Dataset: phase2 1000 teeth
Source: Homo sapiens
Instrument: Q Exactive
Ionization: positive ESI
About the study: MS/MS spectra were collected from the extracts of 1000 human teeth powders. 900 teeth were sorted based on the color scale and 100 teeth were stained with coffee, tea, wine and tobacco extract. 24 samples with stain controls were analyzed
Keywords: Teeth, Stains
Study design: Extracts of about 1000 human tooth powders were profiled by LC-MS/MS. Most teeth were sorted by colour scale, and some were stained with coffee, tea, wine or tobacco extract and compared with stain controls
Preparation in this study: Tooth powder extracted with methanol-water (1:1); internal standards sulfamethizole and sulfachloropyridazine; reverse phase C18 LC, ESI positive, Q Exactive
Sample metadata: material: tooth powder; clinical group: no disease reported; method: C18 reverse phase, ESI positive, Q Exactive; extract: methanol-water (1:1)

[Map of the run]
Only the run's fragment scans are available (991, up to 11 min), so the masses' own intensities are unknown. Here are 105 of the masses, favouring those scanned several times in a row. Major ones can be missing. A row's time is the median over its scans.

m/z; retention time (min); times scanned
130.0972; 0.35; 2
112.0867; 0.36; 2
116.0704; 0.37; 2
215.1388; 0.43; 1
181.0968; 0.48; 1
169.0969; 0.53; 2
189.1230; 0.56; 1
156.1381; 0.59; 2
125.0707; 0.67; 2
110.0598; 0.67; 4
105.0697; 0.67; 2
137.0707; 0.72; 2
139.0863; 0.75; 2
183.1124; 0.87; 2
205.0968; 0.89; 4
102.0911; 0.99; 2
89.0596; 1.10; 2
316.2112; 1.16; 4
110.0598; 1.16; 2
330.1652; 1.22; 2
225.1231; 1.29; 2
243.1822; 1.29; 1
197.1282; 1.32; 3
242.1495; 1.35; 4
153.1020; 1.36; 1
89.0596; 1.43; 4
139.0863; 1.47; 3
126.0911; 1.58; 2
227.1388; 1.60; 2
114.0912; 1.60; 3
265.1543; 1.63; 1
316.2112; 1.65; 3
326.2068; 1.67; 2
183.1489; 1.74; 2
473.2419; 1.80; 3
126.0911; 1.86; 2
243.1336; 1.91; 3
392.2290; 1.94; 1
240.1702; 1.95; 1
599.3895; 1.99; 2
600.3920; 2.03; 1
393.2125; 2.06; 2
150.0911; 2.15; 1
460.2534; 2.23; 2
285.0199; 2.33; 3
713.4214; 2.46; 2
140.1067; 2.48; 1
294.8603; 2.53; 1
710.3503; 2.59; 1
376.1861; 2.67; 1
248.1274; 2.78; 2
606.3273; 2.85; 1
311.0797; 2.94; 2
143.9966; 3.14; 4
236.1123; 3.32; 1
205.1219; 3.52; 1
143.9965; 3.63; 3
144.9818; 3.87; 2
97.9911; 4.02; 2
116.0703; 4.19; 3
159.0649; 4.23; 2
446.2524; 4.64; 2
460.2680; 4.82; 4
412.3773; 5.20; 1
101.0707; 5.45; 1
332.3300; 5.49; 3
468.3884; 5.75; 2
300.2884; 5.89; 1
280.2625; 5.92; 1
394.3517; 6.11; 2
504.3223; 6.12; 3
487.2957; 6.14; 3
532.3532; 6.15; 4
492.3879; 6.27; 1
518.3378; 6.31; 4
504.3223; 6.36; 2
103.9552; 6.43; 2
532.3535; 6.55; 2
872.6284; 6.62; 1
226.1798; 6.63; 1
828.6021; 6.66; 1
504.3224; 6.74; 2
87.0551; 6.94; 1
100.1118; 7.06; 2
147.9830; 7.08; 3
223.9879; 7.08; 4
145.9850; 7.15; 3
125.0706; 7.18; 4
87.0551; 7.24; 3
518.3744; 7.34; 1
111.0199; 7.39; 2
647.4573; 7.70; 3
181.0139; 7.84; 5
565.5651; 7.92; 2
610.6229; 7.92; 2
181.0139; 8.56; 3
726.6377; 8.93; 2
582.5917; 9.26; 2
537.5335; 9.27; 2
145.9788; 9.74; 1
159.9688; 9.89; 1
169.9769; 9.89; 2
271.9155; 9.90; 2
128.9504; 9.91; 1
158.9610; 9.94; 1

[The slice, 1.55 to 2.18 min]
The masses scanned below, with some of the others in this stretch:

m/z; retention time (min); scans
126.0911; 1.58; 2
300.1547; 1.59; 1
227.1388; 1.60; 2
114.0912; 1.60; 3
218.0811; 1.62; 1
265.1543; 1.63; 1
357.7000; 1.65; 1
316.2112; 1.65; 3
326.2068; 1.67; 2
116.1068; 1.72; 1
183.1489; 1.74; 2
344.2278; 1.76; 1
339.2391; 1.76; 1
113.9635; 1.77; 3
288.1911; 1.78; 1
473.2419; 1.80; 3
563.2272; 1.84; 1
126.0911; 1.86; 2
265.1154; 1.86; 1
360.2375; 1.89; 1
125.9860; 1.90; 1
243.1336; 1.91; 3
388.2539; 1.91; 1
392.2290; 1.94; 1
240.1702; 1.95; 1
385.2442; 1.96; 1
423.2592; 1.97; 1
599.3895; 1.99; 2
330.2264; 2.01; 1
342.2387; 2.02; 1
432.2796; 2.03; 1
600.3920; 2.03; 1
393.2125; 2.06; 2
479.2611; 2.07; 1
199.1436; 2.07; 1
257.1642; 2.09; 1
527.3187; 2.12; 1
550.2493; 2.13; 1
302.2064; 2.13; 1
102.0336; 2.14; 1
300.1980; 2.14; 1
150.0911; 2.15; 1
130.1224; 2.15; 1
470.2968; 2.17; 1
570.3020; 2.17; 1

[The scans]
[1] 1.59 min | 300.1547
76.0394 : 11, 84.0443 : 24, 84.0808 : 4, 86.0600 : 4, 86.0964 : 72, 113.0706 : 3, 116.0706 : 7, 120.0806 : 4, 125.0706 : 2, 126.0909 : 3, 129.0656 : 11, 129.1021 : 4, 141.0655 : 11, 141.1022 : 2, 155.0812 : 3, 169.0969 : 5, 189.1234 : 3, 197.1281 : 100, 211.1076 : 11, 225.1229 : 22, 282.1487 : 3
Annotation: Ion C13H22N3O5+, likely [M+H]+ of C13H21N3O5; structure open.
Annotated peaks: 225.1229: C11H17N2O3+ (loss of C2H5NO2); 211.1076: C10H15N2O3+ (loss of C3H7NO2); 197.1281: C10H17N2O2+ (loss of C3H5NO3); 169.0969: C8H13N2O2+ (loss of C5H9NO3); 141.0655: C6H9N2O2+ (loss of C7H13NO3); 129.0656: C5H9N2O2+ (loss of C8H13NO3); 116.0706: C5H10NO2+ (loss of C8H12N2O3); 86.0964: C5H12N+; 86.0600: C4H8NO+; 84.0808: C5H10N+; 84.0443: C4H6NO+; 76.0394: C2H6NO2+

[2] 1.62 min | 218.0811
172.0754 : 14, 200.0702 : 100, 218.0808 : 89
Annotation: Ion C12H12NO3+, likely [M+H]+ of C12H11NO3; structure open.
Annotated peaks: 218.0808: C12H12NO3+ (precursor); 200.0702: C12H10NO2+ (loss of H2O); 172.0754: C11H10NO+ (loss of CH2O2)

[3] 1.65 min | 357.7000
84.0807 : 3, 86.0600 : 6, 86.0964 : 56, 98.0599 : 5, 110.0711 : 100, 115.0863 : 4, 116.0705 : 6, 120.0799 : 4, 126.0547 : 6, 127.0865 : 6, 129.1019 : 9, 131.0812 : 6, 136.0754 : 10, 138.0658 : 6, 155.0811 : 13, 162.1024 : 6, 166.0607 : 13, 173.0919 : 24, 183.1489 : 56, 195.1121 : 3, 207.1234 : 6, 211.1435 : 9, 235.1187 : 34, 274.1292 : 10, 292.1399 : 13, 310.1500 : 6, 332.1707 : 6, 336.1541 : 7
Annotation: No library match. No formula scored well. Low-mass fragments fit 138.0658 C6H8N3O+, 131.0812 C5H11N2O2+, 127.0865 C6H11N2O+, 126.0547 C6H8NO2+, 116.0705 C5H10NO2+, 110.0711 C5H8N3+, 98.0599 C5H8NO+, 86.0964 C5H12N+, 86.0600 C4H8NO+. Commonly read as 110.0711 (histidine immonium), 86.0964 (leucine or isoleucine immonium), though other structures fit.

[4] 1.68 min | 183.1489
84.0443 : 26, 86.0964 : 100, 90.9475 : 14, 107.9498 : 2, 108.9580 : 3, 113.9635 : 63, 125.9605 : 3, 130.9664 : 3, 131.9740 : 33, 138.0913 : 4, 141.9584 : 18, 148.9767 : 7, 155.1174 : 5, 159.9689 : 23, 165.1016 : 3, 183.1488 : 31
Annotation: Ion C10H19N2O+, likely [M+H]+ of C10H18N2O; structure open.

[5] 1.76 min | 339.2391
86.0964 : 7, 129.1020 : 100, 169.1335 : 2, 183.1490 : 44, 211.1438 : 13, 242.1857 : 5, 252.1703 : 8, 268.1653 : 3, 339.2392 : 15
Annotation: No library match. Formula candidates: C17H31N4O3+ 0.71. The first would be C17H30N4O3 as [M+H]+. Under C17H31N4O3+: assigned ions: 252.1703 C13H22N3O2+, 242.1857 C12H24N3O2+, 211.1438 C11H19N2O2+, 183.1490 C10H19N2O+, 129.1020 C6H13N2O+, 86.0964 C5H12N+.

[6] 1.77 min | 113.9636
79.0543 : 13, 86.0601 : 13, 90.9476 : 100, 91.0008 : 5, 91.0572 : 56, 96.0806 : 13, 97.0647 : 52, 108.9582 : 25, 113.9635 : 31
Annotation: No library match. No formula scored well.

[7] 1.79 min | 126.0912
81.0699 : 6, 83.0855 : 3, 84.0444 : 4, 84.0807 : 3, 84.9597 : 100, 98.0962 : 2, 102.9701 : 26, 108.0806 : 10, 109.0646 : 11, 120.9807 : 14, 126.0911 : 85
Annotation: Composition C7H12NO+; not identified further. Some main peaks are unassigned, so the spectrum may be mixed.

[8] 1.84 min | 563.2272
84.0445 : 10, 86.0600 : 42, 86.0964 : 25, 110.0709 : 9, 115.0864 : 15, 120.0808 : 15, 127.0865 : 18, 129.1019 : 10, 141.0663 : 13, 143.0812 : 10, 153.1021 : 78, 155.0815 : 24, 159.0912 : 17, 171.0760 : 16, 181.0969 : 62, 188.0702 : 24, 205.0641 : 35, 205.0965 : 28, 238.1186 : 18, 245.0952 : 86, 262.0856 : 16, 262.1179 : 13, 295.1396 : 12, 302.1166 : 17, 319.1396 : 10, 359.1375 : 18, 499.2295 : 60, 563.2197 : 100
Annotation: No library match. No formula scored well. Low-mass fragments fit 171.0760 C7H11N2O3+, 159.0912 C10H11N2+, 155.0815 C7H11N2O2+, 153.1021 C8H13N2O+, 143.0812 C6H11N2O2+, 127.0865 C6H11N2O+, 120.0808 C8H10N+, 115.0864 C5H11N2O+, 110.0709 C5H8N3+, 86.0964 C5H12N+, 86.0600 C4H8NO+, 84.0445 C4H6NO+. Commonly read as 159.0912 (tryptophan immonium), 120.0808 (phenylalanine immonium), 86.0964 (leucine or isoleucine immonium), though other structures fit.

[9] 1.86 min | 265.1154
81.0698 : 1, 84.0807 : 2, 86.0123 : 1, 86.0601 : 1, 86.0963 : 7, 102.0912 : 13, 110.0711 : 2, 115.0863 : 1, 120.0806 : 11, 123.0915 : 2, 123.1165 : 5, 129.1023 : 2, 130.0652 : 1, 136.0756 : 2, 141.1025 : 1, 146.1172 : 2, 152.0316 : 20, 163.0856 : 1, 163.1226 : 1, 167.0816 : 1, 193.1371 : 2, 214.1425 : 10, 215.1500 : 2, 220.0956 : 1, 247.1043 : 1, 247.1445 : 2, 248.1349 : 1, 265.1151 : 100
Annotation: Ion formula probably C11H18N2NaO4+. This scan alone may not settle the call.
Annotated peaks: 265.1151: C11H18N2NaO4+ (precursor); 247.1043: C11H16N2NaO3+ (loss of H2O); 167.0816: C8H11N2O2+ (loss of C3H7NaO2); 163.1226: C10H15N2+ (loss of CH3NaO4); 163.0856: C9H11N2O+; 152.0316: C5H7NNaO3+ (loss of C6H11NO); 146.1172: C7H16NO2+ (loss of C4H2NNaO2); 141.1025: C7H13N2O+ (loss of C4H5NaO3); 136.0756: C8H10NO+ (loss of C3H8NNaO3); 130.0652: C9H8N+; 129.1023: C6H13N2O+ (loss of C5H5NaO3); 123.1165: C9H15+ (loss of C2H3N2NaO4); 123.0915: C7H11N2+ (loss of C4H7NaO4); 120.0806: C8H10N+ (loss of C3H8NNaO4); 115.0863: C5H11N2O+ (loss of C6H7NaO3); 102.0912: C5H12NO+ (loss of C6H6NNaO3); 86.0963: C5H12N+ (loss of C6H6NNaO4); 86.0601: C4H8NO+ (loss of C7H10NNaO3); 84.0807: C5H10N+ (loss of C6H8NNaO4); 81.0698: C6H9+ (loss of C5H9N2NaO4)
Candidates for C11H18N2O4 [M+Na]+, with the chance of each: Pyroglutamylleucine, CC(C)CC(NC(=O)C1CCC(=O)N1)C(=O)O: 10%; none of these: 90%

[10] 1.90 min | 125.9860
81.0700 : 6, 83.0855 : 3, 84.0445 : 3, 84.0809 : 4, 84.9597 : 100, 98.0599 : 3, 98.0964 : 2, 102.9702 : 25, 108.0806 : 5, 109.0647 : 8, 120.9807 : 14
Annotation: Reads as calcium adduct ion (CaC3H4NO2+).

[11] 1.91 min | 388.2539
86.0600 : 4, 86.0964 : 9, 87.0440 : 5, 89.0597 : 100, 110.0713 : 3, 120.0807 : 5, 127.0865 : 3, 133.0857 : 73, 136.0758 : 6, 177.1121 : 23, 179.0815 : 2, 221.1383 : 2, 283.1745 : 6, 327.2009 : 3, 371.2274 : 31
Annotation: Likely Octaethylene glycol, OCCOCCOCCOCCOCCOCCOCCOCCO (C16H34O9, [M+NH4]+).
Annotated peaks: 371.2274: C16H35O9+ (loss of NH3); 283.1745: C12H27O7+ (loss of C4H11NO2); 177.1121: C8H17O4+; 133.0857: C6H13O3+; 89.0597: C4H9O2+; 87.0440: C4H7O2+
Candidates for C16H34O9 [M+NH4]+, with the chance of each: Octaethylene glycol, OCCOCCOCCOCCOCCOCCOCCOCCO: 90%; none of these: 10%

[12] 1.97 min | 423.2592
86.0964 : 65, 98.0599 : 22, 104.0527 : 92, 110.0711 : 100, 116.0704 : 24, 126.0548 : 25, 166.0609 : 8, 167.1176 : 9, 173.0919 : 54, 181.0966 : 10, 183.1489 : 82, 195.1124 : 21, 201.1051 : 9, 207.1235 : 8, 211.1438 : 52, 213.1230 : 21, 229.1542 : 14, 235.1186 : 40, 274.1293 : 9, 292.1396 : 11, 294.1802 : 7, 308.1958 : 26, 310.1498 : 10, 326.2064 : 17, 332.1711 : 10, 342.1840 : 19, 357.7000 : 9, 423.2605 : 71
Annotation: Ion C21H35N4O5+, likely [M+H]+ of C21H34N4O5; structure open. Class: Polypeptides.
Annotated peaks: 423.2605: C21H35N4O5+ (precursor); 332.1711: C18H24N2O4+•; 326.2064: C16H28N3O4+ (loss of C5H7NO); 308.1958: C16H26N3O3+ (loss of C5H9NO2); 294.1802: C15H24N3O3+ (loss of C6H11NO2); 235.1186: C11H15N4O2+ (loss of C10H20O3); 229.1542: C11H21N2O3+ (loss of C10H14N2O2); 213.1230: C10H17N2O3+; 211.1438: C11H19N2O2+; 195.1124: C10H15N2O2+; 183.1489: C10H19N2O+; 181.0966: C9H13N2O2+; 173.0919: C7H13N2O3+; 167.1176: C9H15N2O+; 166.0609: C7H8N3O2+; 126.0548: C6H8NO2+; 116.0704: C5H10NO2+; 110.0711: C5H8N3+; 98.0599: C5H8NO+; 86.0964: C5H12N+
Candidates for C21H34N4O5 [M+H]+, with the chance of each: CC(C)CC(NC(=O)C1CCCN1C(=O)C1CCCN1)C(=O)N1CCCC1C(=O)O: 10%; CCC(C)C(NC(=O)C1CCCN1C(=O)C1CCCN1)C(=O)N1CCCC1C(=O)O (in silico): 7%; none of these: 83%

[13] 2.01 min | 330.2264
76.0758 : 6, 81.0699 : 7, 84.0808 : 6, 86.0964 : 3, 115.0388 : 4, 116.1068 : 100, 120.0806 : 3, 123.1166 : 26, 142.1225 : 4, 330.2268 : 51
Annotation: Ion C17H32NO5+, likely [M+H]+ of C17H31NO5; structure open.
Annotated peaks: 330.2268: C17H32NO5+ (precursor); 123.1166: C9H15+; 116.1068: C6H14NO+; 115.0388: C5H7O3+; 84.0808: C5H10N+; 81.0699: C6H9+; 76.0758: C3H10NO+
Candidates for C17H31NO5 [M+H]+, with the chance of each: COCCN1C(C)(C)CC(OC(=O)CCCC(=O)O)CC1(C)C (in silico): 9%; COCCN1C(C)(C)CC(OC(=O)CCC(=O)OC)CC1(C)C (in silico): 6%; none of these: 85%

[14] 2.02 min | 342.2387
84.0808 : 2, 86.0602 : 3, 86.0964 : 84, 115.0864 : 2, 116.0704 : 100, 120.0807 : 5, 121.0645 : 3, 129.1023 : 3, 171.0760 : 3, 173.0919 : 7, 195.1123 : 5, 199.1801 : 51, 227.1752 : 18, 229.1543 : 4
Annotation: [M+H]+ of C17H31N3O4; a weak lead is Ile-Ile-Pro, CCC(C)C(N)C(=O)NC(C(=O)N1CCCC1C(=O)O)C(C)CC or something close to it.
Annotated peaks: 227.1752: C12H23N2O2+ (loss of C5H9NO2); 199.1801: C11H23N2O+ (loss of C6H9NO3); 195.1123: C10H15N2O2+ (loss of C7H17NO2); 173.0919: C7H13N2O3+ (loss of C10H19NO); 120.0807: C8H10N+; 116.0704: C5H10NO2+; 86.0964: C5H12N+
Candidates for C17H31N3O4 [M+H]+, with the chance of each: Ile-Ile-Pro, CCC(C)C(N)C(=O)NC(C(=O)N1CCCC1C(=O)O)C(C)CC: 25%; Ile-Leu-Pro, CCC(C)C(N)C(=O)NC(CC(C)C)C(=O)N1CCCC1C(=O)O: 8%; Leu-Ile-Pro, CCC(C)C(NC(=O)C(N)CC(C)C)C(=O)N1CCCC1C(=O)O: 5%; Leu-Leu-Pro, CC(C)CC(N)C(=O)NC(CC(C)C)C(=O)N1CCCC1C(=O)O: 5%; none of these: 57%

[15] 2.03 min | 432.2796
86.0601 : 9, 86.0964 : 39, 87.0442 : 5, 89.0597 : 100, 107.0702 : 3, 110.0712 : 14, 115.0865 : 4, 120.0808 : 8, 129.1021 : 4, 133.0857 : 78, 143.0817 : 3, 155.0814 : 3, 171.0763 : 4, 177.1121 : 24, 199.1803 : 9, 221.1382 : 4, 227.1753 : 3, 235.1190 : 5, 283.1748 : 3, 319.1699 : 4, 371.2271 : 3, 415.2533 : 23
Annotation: Composition C18H42NO10+; not identified further.
Annotated peaks: 415.2533: C18H39O10+ (loss of NH3); 177.1121: C8H17O4+; 133.0857: C6H13O3+; 89.0597: C4H9O2+; 87.0442: C4H7O2+

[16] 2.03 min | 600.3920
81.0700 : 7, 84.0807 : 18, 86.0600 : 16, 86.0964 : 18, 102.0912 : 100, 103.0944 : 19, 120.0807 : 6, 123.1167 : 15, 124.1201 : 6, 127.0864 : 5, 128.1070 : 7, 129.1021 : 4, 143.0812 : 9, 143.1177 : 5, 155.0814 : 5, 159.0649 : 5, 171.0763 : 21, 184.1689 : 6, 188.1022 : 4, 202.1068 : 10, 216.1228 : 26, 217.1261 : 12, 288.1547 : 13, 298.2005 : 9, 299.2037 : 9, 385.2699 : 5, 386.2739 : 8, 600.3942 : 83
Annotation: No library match. No formula scored well. Low-mass fragments fit 171.0763 C7H11N2O3+, 143.1177 C7H15N2O+, 143.0812 C6H11N2O2+, 128.1070 C7H14NO+, 127.0864 C6H11N2O+, 123.1167 C9H15+, 120.0807 C8H10N+, 102.0912 C5H12NO+, 86.0964 C5H12N+, 86.0600 C4H8NO+, 84.0807 C5H10N+, 81.0700 C6H9+. Commonly read as 86.0964 (leucine or isoleucine immonium), 84.0807 (lysine or pipecolate immonium), though other structures fit.

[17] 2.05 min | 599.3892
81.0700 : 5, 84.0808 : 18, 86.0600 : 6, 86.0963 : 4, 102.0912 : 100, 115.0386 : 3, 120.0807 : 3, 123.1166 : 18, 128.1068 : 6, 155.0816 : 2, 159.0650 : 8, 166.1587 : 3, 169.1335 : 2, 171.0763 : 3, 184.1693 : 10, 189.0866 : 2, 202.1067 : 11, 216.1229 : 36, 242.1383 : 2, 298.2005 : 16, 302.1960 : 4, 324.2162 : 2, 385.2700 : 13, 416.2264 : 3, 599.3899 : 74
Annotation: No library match. Formula candidates: C31H55N2O9+ 0.30. Low-mass fragments fit 128.1068 C7H14NO+, 123.1166 C9H15+, 102.0912 C5H12NO+, 86.0600 C4H8NO+, 84.0808 C5H10N+, 81.0700 C6H9+. Commonly read as 84.0808 (lysine or pipecolate immonium), though other structures fit.

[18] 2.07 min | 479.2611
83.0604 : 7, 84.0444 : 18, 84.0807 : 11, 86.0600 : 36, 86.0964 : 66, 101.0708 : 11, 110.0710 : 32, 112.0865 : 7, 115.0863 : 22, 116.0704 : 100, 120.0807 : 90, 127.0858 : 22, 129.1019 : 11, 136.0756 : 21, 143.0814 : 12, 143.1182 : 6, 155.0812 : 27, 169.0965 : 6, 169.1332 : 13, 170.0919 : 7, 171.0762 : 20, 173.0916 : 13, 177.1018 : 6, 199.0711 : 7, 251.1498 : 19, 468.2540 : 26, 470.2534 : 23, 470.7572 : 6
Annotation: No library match. No formula scored well. Low-mass fragments fit 173.0916 C7H13N2O3+, 171.0762 C7H11N2O3+, 170.0919 C7H12N3O2+, 155.0812 C7H11N2O2+, 143.1182 C7H15N2O+, 143.0814 C6H11N2O2+, 136.0756 C8H10NO+, 120.0807 C8H10N+, 116.0704 C5H10NO2+, 115.0863 C5H11N2O+, 112.0865 C5H10N3+, 110.0710 C5H8N3+, 101.0708 C4H9N2O+, 86.0964 C5H12N+, 86.0600 C4H8NO+, 84.0807 C5H10N+, 84.0444 C4H6NO+, 83.0604 C4H7N2+. Commonly read as 136.0756 (tyrosine immonium), 120.0807 (phenylalanine immonium), 110.0710 (histidine immonium), though other structures fit.

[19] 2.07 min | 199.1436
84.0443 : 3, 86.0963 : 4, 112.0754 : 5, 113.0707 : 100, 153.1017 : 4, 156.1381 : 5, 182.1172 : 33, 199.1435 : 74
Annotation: Composition C10H19N2O2+; not identified further.
Annotated peaks: 199.1435: C10H19N2O2+ (precursor); 182.1172: C10H16NO2+ (loss of NH3); 156.1381: C9H18NO+ (loss of HNCO); 113.0707: C5H9N2O+ (loss of C5H10O); 112.0754: C6H10NO+ (loss of C4H9NO); 86.0963: C5H12N+ (loss of C5H7NO2)

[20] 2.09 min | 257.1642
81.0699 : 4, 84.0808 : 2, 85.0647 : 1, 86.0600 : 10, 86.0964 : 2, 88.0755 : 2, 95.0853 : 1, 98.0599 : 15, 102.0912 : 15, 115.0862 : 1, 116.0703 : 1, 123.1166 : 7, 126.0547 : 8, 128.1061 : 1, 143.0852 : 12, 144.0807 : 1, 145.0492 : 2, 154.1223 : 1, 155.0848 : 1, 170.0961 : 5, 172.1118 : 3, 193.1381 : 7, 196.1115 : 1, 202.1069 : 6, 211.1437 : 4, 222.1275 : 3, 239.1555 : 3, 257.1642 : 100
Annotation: Ion formula probably C16H21N2O+. Another ion of the same compound would help confirm this.
Annotated peaks: 257.1642: C16H21N2O+ (precursor); 222.1275: C16H16N+ (loss of H2O + NH3); 196.1115: C14H14N+ (loss of C2H7NO); 172.1118: C12H14N+ (loss of C4H7NO); 170.0961: C12H12N+ (loss of C4H9NO); 155.0848: C12H11+ (loss of C4H10N2O); 154.1223: C9H16NO+ (loss of C7H5N); 144.0807: C10H10N+ (loss of C6H11NO); 143.0852: C11H11+ (loss of C5H10N2O); 128.1061: C7H14NO+ (loss of C9H7N); 123.1166: C9H15+ (loss of C7H6N2O); 115.0862: C5H11N2O+ (loss of C11H10); 102.0912: C5H12NO+ (loss of C11H9N); 98.0599: C5H8NO+ (loss of C11H13N); 95.0853: C7H11+ (loss of C9H10N2O); 88.0755: C4H10NO+ (loss of C12H11N); 86.0964: C5H12N+ (loss of C11H9NO); 86.0600: C4H8NO+ (loss of C12H13N); 85.0647: C5H9O+ (loss of C11H12N2); 84.0808: C5H10N+ (loss of C11H11NO); 81.0699: C6H9+ (loss of C10H12N2O)

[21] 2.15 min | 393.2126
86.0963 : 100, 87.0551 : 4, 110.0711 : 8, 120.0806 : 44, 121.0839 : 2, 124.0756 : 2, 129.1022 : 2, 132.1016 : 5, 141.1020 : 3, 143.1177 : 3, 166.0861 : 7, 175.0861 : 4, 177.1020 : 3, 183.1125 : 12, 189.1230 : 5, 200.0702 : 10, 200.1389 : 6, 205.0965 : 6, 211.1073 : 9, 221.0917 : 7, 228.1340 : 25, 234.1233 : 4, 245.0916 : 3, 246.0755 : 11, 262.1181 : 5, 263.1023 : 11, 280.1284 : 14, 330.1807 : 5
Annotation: [M+H]+ of C19H28N4O5; a weak lead is Leu-Asn-Phe, CC(C)CC(N)C(=O)NC(CC(N)=O)C(=O)NC(Cc1ccccc1)C(=O)O or something close to it.
Annotated peaks: 330.1807: C18H24N3O3+ (loss of CH5NO2); 280.1284: C13H18N3O4+ (loss of C6H11NO); 263.1023: C13H15N2O4+ (loss of C6H14N2O); 262.1181: C13H16N3O3+ (loss of C6H13NO2); 246.0755: C13H12NO4+ (loss of C6H17N3O); 228.1340: C10H18N3O3+ (loss of C9H11NO2); 221.0917: C11H13N2O3+ (loss of C8H16N2O2); 211.1073: C10H15N2O3+ (loss of C9H14N2O2); 205.0965: C11H13N2O2+ (loss of C8H16N2O3); 200.1389: C9H18N3O2+ (loss of C10H11NO3); 200.0702: C12H10NO2+ (loss of C7H19N3O3); 189.1230: C8H17N2O3+; 183.1125: C9H15N2O2+; 175.0861: C10H11N2O+; 166.0861: C9H12NO2+; 132.1016: C6H14NO2+; 120.0806: C8H10N+; 110.0711: C5H8N3+; 86.0963: C5H12N+
Candidates for C19H28N4O5 [M+H]+, with the chance of each: Leu-Asn-Phe, CC(C)CC(N)C(=O)NC(CC(N)=O)C(=O)NC(Cc1ccccc1)C(=O)O: 30%; Ile-Asn-Phe, CCC(C)C(N)C(=O)NC(CC(N)=O)C(=O)NC(Cc1ccccc1)C(=O)O: 10%; none of these: 60%

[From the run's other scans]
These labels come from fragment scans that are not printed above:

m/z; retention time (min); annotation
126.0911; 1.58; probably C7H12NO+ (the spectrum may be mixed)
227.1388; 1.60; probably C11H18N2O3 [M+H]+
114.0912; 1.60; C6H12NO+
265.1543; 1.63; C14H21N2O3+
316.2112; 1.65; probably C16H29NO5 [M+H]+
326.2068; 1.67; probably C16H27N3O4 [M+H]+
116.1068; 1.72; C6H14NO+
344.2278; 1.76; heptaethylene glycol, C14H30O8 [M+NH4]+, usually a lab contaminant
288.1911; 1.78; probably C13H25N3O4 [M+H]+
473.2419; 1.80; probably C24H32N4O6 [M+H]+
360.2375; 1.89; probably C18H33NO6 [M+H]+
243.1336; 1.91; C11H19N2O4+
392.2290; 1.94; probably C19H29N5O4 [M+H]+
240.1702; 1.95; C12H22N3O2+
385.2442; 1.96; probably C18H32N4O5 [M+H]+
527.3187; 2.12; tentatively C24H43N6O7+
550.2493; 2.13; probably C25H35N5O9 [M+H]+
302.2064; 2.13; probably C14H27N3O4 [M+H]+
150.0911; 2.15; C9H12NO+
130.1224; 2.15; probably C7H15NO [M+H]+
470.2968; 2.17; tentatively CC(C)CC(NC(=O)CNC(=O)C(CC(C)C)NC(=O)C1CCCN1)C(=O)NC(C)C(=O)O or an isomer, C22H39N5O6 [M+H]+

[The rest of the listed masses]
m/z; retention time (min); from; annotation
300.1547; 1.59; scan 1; probably C13H21N3O5 [M+H]+
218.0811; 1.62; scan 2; probably C12H11NO3 [M+H]+
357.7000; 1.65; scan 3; unknown
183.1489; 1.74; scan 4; probably C10H18N2O [M+H]+
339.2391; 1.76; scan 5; unknown
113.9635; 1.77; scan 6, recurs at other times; unknown (perhaps background, or a peak's tail)
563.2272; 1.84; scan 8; unknown
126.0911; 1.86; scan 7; probably C7H12NO+ (the spectrum may be mixed)
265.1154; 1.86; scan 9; tentatively C11H18N2NaO4+
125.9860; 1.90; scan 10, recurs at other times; probably a calcium adduct ion (perhaps background, or a peak's tail)
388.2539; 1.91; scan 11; likely Octaethylene glycol, C16H34O9 [M+NH4]+, usually a lab contaminant
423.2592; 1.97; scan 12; probably C21H34N4O5 [M+H]+
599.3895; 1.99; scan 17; unknown
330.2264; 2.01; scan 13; probably C17H31NO5 [M+H]+
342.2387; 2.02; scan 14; tentatively Ile-Ile-Pro or an isomer, C17H31N3O4 [M+H]+
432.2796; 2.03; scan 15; C18H42NO10+
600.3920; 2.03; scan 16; unknown
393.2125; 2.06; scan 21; tentatively Leu-Asn-Phe or an isomer, C19H28N4O5 [M+H]+
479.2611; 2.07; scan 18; unknown
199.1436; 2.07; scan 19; C10H19N2O2+
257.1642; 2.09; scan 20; tentatively C16H21N2O+
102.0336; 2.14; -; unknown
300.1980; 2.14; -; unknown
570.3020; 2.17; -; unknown